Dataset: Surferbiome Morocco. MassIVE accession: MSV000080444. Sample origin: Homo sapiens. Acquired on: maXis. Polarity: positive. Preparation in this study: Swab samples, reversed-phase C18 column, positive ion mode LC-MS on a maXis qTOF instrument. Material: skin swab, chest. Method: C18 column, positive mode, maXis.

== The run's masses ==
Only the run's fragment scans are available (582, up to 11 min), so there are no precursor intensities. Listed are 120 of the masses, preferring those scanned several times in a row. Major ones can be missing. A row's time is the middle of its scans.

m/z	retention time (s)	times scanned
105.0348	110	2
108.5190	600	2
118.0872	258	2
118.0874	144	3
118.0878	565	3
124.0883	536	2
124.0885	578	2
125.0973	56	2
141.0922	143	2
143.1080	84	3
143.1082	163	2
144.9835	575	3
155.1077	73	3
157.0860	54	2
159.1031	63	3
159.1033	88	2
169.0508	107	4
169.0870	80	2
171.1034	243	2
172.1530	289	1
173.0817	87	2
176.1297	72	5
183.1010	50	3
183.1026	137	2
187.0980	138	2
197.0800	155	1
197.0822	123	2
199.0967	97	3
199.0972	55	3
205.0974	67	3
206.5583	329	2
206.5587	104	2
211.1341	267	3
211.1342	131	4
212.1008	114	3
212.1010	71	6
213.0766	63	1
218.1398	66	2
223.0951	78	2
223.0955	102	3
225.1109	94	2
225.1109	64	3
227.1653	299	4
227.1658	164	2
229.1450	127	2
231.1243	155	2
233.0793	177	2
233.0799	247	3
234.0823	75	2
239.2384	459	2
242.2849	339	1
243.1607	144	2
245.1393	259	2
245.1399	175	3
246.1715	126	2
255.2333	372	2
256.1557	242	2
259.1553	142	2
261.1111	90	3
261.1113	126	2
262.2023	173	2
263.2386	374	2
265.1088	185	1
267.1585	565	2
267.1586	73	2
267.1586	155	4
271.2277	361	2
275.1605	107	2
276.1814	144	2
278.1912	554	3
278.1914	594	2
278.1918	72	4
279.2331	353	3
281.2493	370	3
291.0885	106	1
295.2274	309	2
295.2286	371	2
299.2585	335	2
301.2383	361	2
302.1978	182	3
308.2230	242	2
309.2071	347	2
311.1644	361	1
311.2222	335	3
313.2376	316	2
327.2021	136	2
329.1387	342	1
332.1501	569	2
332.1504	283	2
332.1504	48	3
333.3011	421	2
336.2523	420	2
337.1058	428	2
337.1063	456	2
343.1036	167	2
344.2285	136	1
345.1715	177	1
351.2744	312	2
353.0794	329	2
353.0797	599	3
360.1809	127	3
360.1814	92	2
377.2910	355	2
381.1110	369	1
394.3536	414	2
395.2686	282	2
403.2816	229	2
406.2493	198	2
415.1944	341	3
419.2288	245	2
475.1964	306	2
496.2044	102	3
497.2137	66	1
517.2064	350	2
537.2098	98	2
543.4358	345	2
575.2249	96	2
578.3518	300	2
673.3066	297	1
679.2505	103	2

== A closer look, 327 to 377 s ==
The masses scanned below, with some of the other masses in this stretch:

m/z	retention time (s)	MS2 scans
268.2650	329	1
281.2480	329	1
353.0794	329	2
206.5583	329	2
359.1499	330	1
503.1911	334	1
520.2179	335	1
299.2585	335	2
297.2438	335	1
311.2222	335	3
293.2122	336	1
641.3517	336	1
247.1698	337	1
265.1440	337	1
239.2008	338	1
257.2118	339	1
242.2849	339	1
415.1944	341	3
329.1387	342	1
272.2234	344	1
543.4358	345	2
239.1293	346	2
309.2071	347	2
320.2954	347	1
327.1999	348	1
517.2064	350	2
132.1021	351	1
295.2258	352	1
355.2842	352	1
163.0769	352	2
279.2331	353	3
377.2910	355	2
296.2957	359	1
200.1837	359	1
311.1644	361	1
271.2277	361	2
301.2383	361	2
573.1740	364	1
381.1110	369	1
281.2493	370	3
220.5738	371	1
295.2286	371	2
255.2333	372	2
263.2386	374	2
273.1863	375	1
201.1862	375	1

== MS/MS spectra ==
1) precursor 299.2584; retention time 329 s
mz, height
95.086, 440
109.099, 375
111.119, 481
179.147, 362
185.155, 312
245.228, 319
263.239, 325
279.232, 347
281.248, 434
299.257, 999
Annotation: Ion formula probably C18H35O3+.

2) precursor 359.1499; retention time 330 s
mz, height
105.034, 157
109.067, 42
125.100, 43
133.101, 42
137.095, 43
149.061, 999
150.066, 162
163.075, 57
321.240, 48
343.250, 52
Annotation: Ion C20H23O6+, likely [M+H]+ of C20H22O6; structure open. Confidence 0.90.
Structure candidates for C20H22O6 [M+H]+, most likely first: Triethylene glycol dibenzoate, O=C(OCCOCCOCCOC(=O)c1ccccc1)c1ccccc1 0.43 | not listed 0.57
Peaks: 105.034 C7H5O+ | 109.067 C7H9O+ | 133.101 C10H13+ | 149.061 C9H9O2+ | 163.075 C10H11O2+ (loss of C10H12O4)

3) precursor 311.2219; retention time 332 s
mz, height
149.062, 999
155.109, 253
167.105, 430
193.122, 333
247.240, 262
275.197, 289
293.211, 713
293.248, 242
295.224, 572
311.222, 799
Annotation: Ion formula probably C18H31O4+. This scan alone may not settle the call.

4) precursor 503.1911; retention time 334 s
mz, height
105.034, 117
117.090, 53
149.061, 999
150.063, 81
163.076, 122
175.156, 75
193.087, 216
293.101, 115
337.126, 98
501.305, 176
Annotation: Ion C26H31O10+, likely [M+H]+ of C26H30O10; structure open. This scan alone may not settle the call. Confidence 0.90.
Structure candidates for C26H30O10 [M+H]+, most likely first: O=C(CCC(=O)OCCOCCOC(=O)c1ccccc1)OCCOCCOC(=O)c1ccccc1 (in silico) 0.20 | not listed 0.80
Peaks: 105.034 C7H5O+ | 117.090 C6H13O2+ | 149.061 C9H9O2+ | 163.076 C10H11O2+ | 193.087 C11H13O3+ | 337.126 C24H17O2+

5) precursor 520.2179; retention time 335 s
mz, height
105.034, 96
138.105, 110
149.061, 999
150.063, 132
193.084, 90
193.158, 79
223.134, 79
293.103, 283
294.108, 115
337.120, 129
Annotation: Appears at about the same time as scan 4, and together they fit one molecule, C26H30O10, as [M+H]+ there and [M+NH4]+ here. The ion is then C26H34NO10+.
Structure candidates for C26H30O10 [M+NH4]+, most likely first: O=C(CCC(=O)OCCOCCOC(=O)c1ccccc1)OCCOCCOC(=O)c1ccccc1 (in silico) 0.19 | not listed 0.81
Peaks: 105.034 C7H5O+ | 149.061 C9H9O2+ | 223.134 C13H19O3+ | 293.103 C15H17O6+

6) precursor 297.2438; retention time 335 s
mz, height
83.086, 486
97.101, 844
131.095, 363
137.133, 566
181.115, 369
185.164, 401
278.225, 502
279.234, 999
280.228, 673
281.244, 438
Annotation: Tentatively the lipid FA 18:2;O (C18H32O3, [M+H]+). Much of the strong signal is not assigned to this ion.

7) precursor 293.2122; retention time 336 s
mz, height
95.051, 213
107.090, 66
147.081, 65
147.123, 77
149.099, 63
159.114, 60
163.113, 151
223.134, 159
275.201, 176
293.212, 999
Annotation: The ion is C18H29O3+.

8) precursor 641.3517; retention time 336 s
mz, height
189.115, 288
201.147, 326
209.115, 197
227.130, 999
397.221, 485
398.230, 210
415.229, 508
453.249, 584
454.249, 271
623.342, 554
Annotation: Losses from the precursor: H2O to 623.342. Formula: undetermined. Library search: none.

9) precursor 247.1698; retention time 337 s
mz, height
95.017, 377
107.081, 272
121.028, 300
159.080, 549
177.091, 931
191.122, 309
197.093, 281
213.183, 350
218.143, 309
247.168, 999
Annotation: Losses from the precursor: H2S to 213.183. Formula: undetermined. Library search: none.

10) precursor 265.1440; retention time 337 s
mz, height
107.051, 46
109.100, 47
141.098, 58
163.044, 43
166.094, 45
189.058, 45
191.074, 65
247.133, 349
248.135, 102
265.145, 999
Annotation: Ion formula probably C15H21O4+.

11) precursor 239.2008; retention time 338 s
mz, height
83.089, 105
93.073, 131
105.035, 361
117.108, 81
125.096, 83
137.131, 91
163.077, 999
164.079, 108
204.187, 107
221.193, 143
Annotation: Ion formula probably C15H27O2+. Much of the strong signal is not assigned to this ion.

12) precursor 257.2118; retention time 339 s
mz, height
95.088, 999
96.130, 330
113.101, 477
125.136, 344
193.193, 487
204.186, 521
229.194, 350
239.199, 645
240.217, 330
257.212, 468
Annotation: The ion is C15H29O3+. This scan alone may not settle the call. Much of the strong signal is not assigned to this ion.

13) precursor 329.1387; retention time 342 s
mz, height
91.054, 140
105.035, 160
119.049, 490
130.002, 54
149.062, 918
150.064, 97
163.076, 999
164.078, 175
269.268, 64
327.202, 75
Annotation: Ion C19H21O5+, likely [M+H]+ of C19H20O5; structure open. This scan alone may not settle the call. Confidence 0.79.
Peaks: 91.054 C7H7+ | 105.035 C7H5O+ | 119.049 C8H7O+ | 149.062 C9H9O2+ (loss of C10H12O3) | 163.076 C10H11O2+ (loss of C9H10O3)

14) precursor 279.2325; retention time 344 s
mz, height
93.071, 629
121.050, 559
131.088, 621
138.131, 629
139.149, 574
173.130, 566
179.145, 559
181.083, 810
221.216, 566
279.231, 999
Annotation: The ion is C18H31O2+. This scan alone may not settle the call. Much of the strong signal is not assigned to this ion.

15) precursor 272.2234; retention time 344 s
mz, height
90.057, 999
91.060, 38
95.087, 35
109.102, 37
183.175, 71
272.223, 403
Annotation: The ion is C15H30NO3+. Confidence 1.00. Likely class: Carboxylic acids and derivatives.
Peaks: 90.057 C3H8NO2+ (loss of C12H22O) | 183.175 C12H23O+ (loss of C3H7NO2) | 272.223 C15H30NO3+ (precursor)

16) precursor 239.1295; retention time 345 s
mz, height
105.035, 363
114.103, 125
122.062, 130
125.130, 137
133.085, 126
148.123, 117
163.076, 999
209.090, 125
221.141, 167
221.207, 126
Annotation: Ion C13H19O4+, likely [M+H]+ of C13H18O4; structure open.

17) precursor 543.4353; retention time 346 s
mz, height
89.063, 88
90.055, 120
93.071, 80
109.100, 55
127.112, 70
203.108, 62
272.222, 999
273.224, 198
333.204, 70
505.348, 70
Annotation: Ion formula probably C30H59N2O6+. This scan alone may not settle the call. Confidence 0.84.
Peaks: 90.055 C3H8NO2+ | 93.071 C7H9+ | 127.112 C8H15O+ | 203.108 C13H15O2+ | 272.222 C15H30NO3+ | 333.204 C15H29N2O6+

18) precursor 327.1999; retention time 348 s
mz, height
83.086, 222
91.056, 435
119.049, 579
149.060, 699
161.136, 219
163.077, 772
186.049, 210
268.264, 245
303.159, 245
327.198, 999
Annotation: By mass alone: 83.086 C6H11+. Candidate ion formulas, none certain: C21H27O3+ 0.25. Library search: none.

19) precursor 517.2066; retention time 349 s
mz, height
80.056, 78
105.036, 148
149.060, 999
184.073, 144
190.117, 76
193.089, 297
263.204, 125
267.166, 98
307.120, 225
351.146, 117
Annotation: Ion formula probably C27H33O10+. Another ion of the same compound would help confirm this. Confidence 0.52.
Peaks: 105.036 C7H5O+ | 149.060 C9H9O2+ | 193.089 C11H13O3+ | 263.204 C17H27O2+ | 307.120 C16H19O6+ | 351.146 C18H23O7+ (loss of C9H10O3)

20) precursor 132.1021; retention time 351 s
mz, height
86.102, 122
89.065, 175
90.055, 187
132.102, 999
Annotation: Ion C6H14NO2+, likely [M+H]+ of C6H13NO2; structure open.

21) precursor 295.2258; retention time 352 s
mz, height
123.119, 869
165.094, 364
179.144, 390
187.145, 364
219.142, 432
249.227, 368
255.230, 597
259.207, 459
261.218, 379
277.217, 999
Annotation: The ion is C18H31O3+. This scan alone may not settle the call.

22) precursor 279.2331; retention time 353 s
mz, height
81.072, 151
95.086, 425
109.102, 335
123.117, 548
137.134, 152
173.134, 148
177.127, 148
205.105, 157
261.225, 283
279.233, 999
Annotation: The ion is C18H31O2+.

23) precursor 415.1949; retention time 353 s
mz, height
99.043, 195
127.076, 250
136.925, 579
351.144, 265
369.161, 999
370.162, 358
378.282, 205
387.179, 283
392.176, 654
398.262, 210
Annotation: Formula: undetermined. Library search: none.

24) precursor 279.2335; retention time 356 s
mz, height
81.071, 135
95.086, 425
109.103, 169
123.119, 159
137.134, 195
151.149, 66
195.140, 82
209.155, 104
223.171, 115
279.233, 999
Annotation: Probably FA 18:3, C18H30O2, as [M+H]+. Confidence 0.81.
Peaks: 81.071 C6H9+ (loss of C12H22O2) | 95.086 C7H11+ (loss of C11H20O2) | 109.103 C8H13+ (loss of C10H18O2) | 123.119 C9H15+ (loss of C9H16O2) | 137.134 C10H17+ (loss of C8H14O2) | 151.149 C11H19+ (loss of C7H12O2) | 195.140 C12H19O2+ (loss of C6H12) | 209.155 C13H21O2+ (loss of C5H10) | 223.171 C14H23O2+ (loss of C4H8) | 279.233 C18H31O2+ (precursor)

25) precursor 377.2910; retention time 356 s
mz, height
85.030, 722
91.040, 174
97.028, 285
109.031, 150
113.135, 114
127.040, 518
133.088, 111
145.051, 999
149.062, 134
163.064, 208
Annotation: Ion C20H41O6+, likely [M+H]+ of C20H40O6; structure open. Confidence 0.91. Likely class: Fatty Acyls.
Structure candidates for C20H40O6 [M+H]+, most likely first: 2-(hydroxymethyl)-6-tetradecoxyoxane-3,4,5-triol, CCCCCCCCCCCCCCOC1OC(CO)C(O)C(O)C1O 0.50 | 2-[(1R)-1,2-dihydroxyethyl]-5-tetradecoxyoxolane-3,4-diol, CCCCCCCCCCCCCCOC1OC(C(O)CO)C(O)C1O 0.04 | not listed 0.46
Peaks: 85.030 C4H5O2+ | 91.040 C3H7O3+ | 97.028 C5H5O2+ | 109.031 C6H5O2+ | 113.135 C8H17+ | 127.040 C6H7O3+ | 133.088 C6H13O3+ | 145.051 C6H9O4+ | 149.062 C9H9O2+

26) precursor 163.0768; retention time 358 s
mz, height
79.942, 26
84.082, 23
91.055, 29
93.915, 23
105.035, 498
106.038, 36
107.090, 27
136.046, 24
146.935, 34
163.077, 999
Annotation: Ion C10H11O2+, likely [M+H]+ of C10H10O2; structure open. Confidence 0.76.
Structure candidates for C10H10O2 [M+H]+, most likely first: 3-methyl-2,4-benzodioxepine, CC1OC=c2ccccc2=CO1 0.19 | Benzoylacetone, CC(=O)CC(=O)c1ccccc1 0.09 | Allyl benzoate, C=CCOC(=O)c1ccccc1 0.08 | not listed 0.64
Peaks: 91.055 C7H7+ (loss of C3H4O2) | 105.035 C7H5O+ (loss of C3H6O) | 163.077 C10H11O2+ (precursor)

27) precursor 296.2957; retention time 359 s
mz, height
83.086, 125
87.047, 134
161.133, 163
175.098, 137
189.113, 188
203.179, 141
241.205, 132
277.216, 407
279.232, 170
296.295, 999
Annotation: By mass alone: 87.047 C4H7O2+, 83.086 C6H11+. Formula: undetermined. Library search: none.

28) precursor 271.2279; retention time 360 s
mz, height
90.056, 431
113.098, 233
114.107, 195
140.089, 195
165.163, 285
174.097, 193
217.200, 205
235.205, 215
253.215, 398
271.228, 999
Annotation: Ion formula probably C16H31O3+. Much of the strong signal is not assigned to this ion.

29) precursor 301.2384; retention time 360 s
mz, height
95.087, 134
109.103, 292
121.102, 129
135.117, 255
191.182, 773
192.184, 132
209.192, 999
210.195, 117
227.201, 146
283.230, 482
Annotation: Ion C17H33O4+, likely [M+H]+ of C17H32O4; structure open. Confidence 0.80. Likely class: Glycerolipids.
Peaks: 95.087 C7H11+ | 109.103 C8H13+ (loss of C9H20O4) | 121.102 C9H13+ | 135.117 C10H15+ | 191.182 C14H23+ | 209.192 C14H25O+ (loss of C3H8O3) | 227.201 C14H27O2+ (loss of C3H6O2) | 283.230 C17H31O3+ (loss of H2O)

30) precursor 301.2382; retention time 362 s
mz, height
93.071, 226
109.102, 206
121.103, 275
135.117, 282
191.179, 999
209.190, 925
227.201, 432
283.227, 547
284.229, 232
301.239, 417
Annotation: Ion formula probably C17H33O4+. Confidence 0.87.
Peaks: 93.071 C7H9+ | 109.102 C8H13+ (loss of C9H20O4) | 121.103 C9H13+ | 135.117 C10H15+ | 191.179 C14H23+ | 209.190 C14H25O+ (loss of C3H8O3) | 227.201 C14H27O2+ (loss of C3H6O2) | 283.227 C17H31O3+ (loss of H2O) | 301.239 C17H33O4+ (precursor)

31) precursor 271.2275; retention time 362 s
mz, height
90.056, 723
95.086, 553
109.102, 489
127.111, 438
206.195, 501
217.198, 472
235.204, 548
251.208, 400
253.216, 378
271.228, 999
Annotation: Ion formula probably C16H31O3+. This scan alone may not settle the call. Much of the strong signal is not assigned to this ion.

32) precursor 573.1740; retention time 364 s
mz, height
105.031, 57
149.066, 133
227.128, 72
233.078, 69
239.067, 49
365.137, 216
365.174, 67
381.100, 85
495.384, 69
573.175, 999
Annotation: The ion is C30H30NaO10+. Another ion of the same compound would help confirm this.

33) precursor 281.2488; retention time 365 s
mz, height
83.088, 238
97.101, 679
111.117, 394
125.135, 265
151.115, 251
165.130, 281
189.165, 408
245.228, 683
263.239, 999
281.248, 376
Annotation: The ion is C18H33O2+. Confidence 1.00. Likely class: Fatty Acyls.
Peaks: 83.088 C6H11+ (loss of C12H22O2) | 97.101 C7H13+ (loss of C11H20O2) | 111.117 C8H15+ (loss of C10H18O2) | 125.135 C9H17+ (loss of C9H16O2) | 165.130 C11H17O+ (loss of C7H16O) | 245.228 C18H29+ (loss of 2 H2O) | 263.239 C18H31O+ (loss of H2O) | 281.248 C18H33O2+ (precursor)

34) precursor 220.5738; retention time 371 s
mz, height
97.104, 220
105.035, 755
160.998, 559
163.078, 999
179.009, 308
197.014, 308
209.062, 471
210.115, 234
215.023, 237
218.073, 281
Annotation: Formula: undetermined. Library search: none.

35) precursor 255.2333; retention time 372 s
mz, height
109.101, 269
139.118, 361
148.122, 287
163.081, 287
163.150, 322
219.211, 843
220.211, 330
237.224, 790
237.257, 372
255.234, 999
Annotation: The ion is C16H31O2+. Much of the strong signal is not assigned to this ion.

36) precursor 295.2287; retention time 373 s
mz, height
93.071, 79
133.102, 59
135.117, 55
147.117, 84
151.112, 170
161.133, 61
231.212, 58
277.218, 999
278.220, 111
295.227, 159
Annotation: Probably FA 18:3;O, C18H30O3, as [M+H]+. Confidence 0.73.
Peaks: 93.071 C7H9+ | 133.102 C10H13+ (loss of C8H18O3) | 135.117 C10H15+ (loss of C8H16O3) | 147.117 C11H15+ (loss of C7H16O3) | 151.112 C10H15O+ (loss of C8H16O2) | 161.133 C12H17+ (loss of C6H14O3) | 231.212 C17H27+ (loss of CH2O2 + H2O) | 277.218 C18H29O2+ (loss of H2O) | 295.227 C18H31O3+ (precursor)

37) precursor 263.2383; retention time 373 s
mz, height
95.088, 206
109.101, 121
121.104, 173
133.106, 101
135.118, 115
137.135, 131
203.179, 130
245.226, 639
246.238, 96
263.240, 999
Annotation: The ion is C18H31O+. Confidence 0.99.
Peaks: 95.088 C7H11+ (loss of C11H20O) | 109.101 C8H13+ (loss of C10H18O) | 121.104 C9H13+ (loss of C9H18O) | 135.118 C10H15+ (loss of C8H16O) | 137.135 C10H17+ (loss of C8H14O) | 203.179 C15H23+ (loss of C3H8O) | 245.226 C18H29+ (loss of H2O) | 263.240 C18H31O+ (precursor)

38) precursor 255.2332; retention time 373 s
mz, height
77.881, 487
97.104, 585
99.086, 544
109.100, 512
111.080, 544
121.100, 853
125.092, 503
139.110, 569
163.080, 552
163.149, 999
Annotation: Ion formula probably C16H31O2+. Much of the strong signal is not assigned to this ion.

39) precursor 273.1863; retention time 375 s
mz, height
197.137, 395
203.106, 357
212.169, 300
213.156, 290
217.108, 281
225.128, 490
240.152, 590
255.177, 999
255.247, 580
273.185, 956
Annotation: Ion formula probably C18H25O2+. Much of the strong signal is not assigned to this ion.

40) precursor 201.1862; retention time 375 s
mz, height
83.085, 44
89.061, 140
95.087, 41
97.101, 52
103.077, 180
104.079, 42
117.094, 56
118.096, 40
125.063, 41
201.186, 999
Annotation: Ion formula probably C12H25O2+.

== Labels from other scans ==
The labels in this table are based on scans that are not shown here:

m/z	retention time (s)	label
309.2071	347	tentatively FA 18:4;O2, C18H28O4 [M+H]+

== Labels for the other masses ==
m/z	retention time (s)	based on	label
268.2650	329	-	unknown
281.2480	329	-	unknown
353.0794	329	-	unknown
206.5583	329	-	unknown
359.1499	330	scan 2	probably C20H22O6 [M+H]+
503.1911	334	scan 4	probably C26H30O10 [M+H]+
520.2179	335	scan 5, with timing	probably [M+NH4]+ of the molecule that gives 503.1911 (C26H30O10)
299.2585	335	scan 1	tentatively C18H35O3+
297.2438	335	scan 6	tentatively FA 18:2;O, C18H32O3 [M+H]+ (the spectrum may be mixed)
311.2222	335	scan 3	tentatively C18H31O4+
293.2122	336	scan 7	probably C18H29O3+
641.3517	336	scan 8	unknown
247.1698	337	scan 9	unknown
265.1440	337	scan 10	tentatively C15H21O4+
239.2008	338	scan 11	tentatively C15H27O2+ (the spectrum may be mixed)
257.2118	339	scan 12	probably C15H29O3+ (the spectrum may be mixed)
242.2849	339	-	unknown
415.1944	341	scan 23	unknown
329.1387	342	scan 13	probably C19H20O5 [M+H]+
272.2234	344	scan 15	C15H30NO3+
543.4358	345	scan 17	tentatively C30H59N2O6+
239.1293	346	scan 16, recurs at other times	probably C13H18O4 [M+H]+ (perhaps background, or a peak's tail)
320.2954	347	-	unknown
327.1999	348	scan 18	unknown
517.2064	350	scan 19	tentatively C27H33O10+
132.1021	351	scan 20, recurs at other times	probably C6H13NO2 [M+H]+ (perhaps background, or a peak's tail)
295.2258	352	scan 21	probably C18H31O3+
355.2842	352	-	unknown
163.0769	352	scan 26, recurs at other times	probably C10H10O2 [M+H]+ (perhaps background, or a peak's tail)
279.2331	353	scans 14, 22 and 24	likely FA 18:3, C18H30O2 [M+H]+
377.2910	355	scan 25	probably C20H40O6 [M+H]+
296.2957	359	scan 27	unknown
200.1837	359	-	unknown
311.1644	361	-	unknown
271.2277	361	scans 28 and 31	tentatively C16H31O3+ (the spectrum may be mixed)
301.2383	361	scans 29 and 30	probably C17H32O4 [M+H]+
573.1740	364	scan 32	probably C30H30NaO10+
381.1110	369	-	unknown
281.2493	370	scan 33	C18H33O2+
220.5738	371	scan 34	unknown
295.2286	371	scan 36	likely FA 18:3;O, C18H30O3 [M+H]+
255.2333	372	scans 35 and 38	probably C16H31O2+ (the spectrum may be mixed)
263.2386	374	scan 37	C18H31O+
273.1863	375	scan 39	tentatively C18H25O2+ (the spectrum may be mixed)
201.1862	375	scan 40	tentatively C12H25O2+

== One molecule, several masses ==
- At 334 s, 2 masses probably come from one molecule, C26H30O10: 503.1911 [M+H]+ and 520.2179 [M+NH4]+.